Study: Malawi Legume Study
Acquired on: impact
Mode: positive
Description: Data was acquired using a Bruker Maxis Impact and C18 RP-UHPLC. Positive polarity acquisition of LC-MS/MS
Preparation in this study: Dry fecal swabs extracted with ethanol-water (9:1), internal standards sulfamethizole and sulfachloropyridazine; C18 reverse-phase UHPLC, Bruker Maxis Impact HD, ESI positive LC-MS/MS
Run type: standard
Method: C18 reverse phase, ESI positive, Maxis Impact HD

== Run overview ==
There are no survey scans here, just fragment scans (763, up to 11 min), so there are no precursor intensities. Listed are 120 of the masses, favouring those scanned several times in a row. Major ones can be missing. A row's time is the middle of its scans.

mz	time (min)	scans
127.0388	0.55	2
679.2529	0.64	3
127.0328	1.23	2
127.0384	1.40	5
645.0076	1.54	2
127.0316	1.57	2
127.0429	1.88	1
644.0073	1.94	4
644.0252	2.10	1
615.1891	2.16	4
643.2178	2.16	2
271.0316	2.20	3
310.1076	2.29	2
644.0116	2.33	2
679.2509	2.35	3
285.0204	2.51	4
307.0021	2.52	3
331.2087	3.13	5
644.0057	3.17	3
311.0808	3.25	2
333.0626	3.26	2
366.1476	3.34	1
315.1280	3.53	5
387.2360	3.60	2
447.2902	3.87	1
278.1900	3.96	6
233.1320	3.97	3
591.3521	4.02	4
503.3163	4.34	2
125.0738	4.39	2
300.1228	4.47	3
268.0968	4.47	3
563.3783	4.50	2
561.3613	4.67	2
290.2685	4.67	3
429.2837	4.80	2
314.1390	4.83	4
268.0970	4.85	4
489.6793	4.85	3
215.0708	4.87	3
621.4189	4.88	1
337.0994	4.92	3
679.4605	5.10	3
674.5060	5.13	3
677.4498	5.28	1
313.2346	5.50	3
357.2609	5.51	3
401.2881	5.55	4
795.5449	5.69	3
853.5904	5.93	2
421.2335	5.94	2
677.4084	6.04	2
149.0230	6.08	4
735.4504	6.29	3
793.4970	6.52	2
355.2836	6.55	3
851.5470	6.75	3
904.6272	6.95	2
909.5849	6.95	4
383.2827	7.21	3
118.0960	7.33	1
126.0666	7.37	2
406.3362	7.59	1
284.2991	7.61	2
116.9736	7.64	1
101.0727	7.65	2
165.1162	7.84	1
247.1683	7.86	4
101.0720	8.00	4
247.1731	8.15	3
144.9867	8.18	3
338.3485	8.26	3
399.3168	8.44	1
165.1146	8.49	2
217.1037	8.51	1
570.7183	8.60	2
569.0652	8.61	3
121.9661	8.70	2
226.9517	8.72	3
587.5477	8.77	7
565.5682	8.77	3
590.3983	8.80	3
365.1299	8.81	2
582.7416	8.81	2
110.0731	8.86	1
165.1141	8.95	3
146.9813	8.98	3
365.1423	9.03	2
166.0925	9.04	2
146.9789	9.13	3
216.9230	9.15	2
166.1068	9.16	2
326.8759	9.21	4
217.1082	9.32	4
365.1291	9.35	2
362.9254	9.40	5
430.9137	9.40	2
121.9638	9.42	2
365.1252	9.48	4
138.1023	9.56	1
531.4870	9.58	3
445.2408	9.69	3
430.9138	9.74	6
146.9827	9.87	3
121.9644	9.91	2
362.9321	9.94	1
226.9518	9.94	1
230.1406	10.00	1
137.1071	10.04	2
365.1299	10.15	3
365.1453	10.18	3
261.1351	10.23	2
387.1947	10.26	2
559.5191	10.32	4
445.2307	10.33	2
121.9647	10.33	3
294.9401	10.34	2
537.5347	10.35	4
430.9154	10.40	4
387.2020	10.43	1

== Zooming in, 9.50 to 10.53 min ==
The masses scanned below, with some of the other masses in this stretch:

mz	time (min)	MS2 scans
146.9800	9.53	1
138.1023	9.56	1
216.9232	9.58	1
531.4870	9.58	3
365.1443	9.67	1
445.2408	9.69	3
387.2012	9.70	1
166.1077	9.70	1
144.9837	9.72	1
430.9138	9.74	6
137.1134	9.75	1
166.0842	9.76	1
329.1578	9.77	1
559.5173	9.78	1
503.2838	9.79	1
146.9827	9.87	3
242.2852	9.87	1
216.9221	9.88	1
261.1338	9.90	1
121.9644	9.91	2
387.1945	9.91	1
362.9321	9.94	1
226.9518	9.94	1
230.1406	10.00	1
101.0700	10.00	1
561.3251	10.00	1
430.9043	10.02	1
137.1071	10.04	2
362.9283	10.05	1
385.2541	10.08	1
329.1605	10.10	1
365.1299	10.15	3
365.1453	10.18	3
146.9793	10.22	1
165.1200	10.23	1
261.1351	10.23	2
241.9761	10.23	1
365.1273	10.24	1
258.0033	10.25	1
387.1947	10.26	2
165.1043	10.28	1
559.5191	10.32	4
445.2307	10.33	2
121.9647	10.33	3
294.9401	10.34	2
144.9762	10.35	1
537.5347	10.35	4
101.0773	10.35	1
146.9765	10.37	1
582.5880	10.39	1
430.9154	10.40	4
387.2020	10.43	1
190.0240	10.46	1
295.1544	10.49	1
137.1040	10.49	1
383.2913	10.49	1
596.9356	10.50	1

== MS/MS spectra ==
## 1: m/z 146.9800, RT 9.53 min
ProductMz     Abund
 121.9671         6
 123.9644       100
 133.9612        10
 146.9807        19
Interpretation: Likely inorganic or metal-containing ion. (p = 0.80)

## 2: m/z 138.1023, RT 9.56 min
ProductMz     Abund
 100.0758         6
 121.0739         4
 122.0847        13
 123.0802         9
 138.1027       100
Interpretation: C7H12N3+; most likely C7H11N3 as [M+H]+. No structure assigned. (p = 0.92).
Candidates for C7H11N3 [M+H]+, with the chance of each: 2,4,6-triaminotoluene, Cc1c(N)cc(N)cc1N: 42%; 2-but-1-en-2-ylimidazol-1-amine, C=C(CC)c1nccn1N: 3%; something else: 55%

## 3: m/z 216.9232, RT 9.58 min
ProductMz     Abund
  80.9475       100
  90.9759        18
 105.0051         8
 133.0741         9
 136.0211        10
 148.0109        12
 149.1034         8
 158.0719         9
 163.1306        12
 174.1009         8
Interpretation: Tentative composition C5H4Cl3O3+. A better scan would help confirm this.

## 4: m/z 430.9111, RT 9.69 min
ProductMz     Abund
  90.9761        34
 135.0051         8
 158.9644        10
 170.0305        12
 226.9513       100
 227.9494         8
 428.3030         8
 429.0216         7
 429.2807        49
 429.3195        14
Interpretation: Likely salt cluster ion. A better scan would help confirm this. (p = 0.56)

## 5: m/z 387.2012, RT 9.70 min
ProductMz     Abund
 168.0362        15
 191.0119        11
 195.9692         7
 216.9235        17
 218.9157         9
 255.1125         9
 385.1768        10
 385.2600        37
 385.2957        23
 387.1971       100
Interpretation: No confident formula. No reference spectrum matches.

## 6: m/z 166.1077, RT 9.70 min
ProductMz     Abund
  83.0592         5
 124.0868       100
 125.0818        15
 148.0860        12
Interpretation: No confident formula. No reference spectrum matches.

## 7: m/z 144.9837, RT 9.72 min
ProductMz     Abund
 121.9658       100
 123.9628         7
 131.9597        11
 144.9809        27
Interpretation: Tentative composition C5H2N2NaS+. A better scan would help confirm this. Some main peaks are unassigned, so the spectrum may be mixed.

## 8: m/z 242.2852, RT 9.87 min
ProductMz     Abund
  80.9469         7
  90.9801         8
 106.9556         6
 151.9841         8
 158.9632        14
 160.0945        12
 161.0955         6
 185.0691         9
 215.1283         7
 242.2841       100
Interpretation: Tentative composition C16H36N+.

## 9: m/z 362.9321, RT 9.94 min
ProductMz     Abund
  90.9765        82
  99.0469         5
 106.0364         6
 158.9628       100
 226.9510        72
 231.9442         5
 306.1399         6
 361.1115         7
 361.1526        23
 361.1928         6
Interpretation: Likely inorganic or metal-containing ion. (p = 0.80)

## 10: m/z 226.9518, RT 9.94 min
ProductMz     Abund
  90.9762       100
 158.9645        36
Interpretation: Likely salt cluster ion. (p = 0.97)

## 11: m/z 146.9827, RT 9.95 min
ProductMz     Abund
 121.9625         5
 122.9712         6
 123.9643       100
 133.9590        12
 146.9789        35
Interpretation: Likely inorganic or metal-containing ion. (p = 0.80)

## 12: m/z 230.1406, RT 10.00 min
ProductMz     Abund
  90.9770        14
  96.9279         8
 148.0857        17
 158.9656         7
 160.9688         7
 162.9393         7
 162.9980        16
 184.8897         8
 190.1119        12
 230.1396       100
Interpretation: Tentative composition C12H16N5+. Another ion of the same compound would help confirm this.

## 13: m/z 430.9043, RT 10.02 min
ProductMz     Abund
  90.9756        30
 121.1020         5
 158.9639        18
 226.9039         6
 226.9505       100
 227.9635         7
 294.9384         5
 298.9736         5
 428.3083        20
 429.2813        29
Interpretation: Likely inorganic or metal-containing ion. A better scan would help confirm this. (p = 0.63)

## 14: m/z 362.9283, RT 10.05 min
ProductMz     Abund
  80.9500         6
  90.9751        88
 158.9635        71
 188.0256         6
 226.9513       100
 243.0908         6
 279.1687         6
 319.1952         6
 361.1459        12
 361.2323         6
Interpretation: Likely salt cluster ion. (p = 0.80)

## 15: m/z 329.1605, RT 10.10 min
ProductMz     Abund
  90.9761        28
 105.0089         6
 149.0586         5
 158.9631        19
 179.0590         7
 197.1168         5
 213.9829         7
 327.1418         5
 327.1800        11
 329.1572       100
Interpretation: Precursor loses C5H8O4 to 197.1168. No confident formula. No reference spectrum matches.

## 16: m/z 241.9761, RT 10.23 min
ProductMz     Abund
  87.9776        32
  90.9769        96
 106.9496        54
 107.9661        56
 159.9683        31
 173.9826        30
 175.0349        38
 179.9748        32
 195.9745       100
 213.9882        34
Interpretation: Tentative composition C10H6KNO2P+. A better scan would help confirm this.

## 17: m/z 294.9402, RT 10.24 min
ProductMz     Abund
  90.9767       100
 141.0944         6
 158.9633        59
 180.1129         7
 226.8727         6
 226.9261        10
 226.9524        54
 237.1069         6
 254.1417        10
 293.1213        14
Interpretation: Likely salt cluster ion. (p = 0.80)

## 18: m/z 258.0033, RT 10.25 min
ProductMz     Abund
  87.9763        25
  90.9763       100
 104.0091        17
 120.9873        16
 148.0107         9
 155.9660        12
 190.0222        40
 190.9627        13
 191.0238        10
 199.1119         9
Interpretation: Likely inorganic or metal-containing ion. (p = 0.80)

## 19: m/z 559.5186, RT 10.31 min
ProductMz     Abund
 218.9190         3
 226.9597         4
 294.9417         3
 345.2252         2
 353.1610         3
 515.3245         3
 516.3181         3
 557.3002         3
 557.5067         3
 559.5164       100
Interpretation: Tentative composition C34H68N2NaO2+. Another ion of the same compound would help confirm this.

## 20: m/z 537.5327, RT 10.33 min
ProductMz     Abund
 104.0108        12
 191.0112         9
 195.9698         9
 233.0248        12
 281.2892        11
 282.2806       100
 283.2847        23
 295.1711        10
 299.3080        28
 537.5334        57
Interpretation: Tentative composition C34H69N2O2+. A better scan would help confirm this. (p = 0.81).
Annotated peaks: 537.5334: precursor; 299.3080: C18H39N2O+; 282.2806: C18H36NO+
Candidates for C34H68N2O2 [M+H]+, with the chance of each: N-[2-(hexadecanoylamino)ethyl]hexadecanamide, CCCCCCCCCCCCCCCC(=O)NCCNC(=O)CCCCCCCCCCCCCCC: 22%; 2-hexyl-N-[2-(2-hexyldecanoylamino)ethyl]decanamide, CCCCCCCCC(CCCCCC)C(=O)NCCNC(=O)C(CCCCCC)CCCCCCCC: 8%; something else: 70%

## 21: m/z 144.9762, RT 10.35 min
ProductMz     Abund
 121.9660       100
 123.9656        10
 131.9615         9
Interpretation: Likely inorganic or metal-containing ion. (p = 0.80)

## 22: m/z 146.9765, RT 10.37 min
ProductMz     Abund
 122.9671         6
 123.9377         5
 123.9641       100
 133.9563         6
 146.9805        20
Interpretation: Likely inorganic or metal-containing ion. (p = 0.80)

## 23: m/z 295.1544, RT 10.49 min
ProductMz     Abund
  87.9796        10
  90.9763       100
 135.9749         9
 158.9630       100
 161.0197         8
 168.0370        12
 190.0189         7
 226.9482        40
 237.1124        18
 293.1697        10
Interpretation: Likely inorganic or metal-containing ion. (p = 0.80)

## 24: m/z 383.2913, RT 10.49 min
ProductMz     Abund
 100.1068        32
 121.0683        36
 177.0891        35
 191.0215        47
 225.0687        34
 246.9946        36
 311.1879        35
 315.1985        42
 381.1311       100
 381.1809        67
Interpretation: No confident formula. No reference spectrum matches.

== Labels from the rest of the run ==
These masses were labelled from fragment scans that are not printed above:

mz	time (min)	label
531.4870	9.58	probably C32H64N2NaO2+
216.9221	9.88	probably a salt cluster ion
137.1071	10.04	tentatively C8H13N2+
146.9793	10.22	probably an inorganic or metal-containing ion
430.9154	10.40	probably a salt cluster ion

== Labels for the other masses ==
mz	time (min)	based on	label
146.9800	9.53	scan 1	probably an inorganic or metal-containing ion
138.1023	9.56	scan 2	probably C7H11N3 [M+H]+
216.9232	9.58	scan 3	tentatively C5H4Cl3O3+
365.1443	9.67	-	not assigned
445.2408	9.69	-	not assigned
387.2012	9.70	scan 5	not assigned
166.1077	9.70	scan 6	not assigned
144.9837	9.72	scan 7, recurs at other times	tentatively C5H2N2NaS+ (the spectrum may be mixed) (perhaps background, or a peak's tail)
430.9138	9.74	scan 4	probably a salt cluster ion
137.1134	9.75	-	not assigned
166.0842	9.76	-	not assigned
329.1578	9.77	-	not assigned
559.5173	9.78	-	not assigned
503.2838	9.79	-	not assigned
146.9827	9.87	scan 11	probably an inorganic or metal-containing ion
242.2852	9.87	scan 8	tentatively C16H36N+
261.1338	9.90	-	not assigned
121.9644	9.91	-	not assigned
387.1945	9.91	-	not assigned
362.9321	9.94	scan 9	probably an inorganic or metal-containing ion
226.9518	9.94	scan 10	probably a salt cluster ion
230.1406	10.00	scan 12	tentatively C12H16N5+
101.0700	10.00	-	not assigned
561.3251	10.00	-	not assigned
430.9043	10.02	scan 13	probably an inorganic or metal-containing ion
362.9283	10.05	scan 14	probably a salt cluster ion
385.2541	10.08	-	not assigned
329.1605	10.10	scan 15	not assigned
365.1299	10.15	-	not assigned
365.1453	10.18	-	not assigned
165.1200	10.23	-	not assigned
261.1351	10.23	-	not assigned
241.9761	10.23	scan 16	tentatively C10H6KNO2P+
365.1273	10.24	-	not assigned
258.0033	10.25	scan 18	probably an inorganic or metal-containing ion
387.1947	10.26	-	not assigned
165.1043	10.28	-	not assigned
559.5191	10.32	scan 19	tentatively C34H68N2NaO2+
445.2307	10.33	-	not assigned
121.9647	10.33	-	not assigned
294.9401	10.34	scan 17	probably a salt cluster ion
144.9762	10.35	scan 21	probably an inorganic or metal-containing ion
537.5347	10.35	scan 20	tentatively C34H69N2O2+
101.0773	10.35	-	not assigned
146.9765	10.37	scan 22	probably an inorganic or metal-containing ion
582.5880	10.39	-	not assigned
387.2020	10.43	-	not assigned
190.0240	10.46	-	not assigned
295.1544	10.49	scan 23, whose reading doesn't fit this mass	not assigned
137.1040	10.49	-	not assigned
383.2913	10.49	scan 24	not assigned
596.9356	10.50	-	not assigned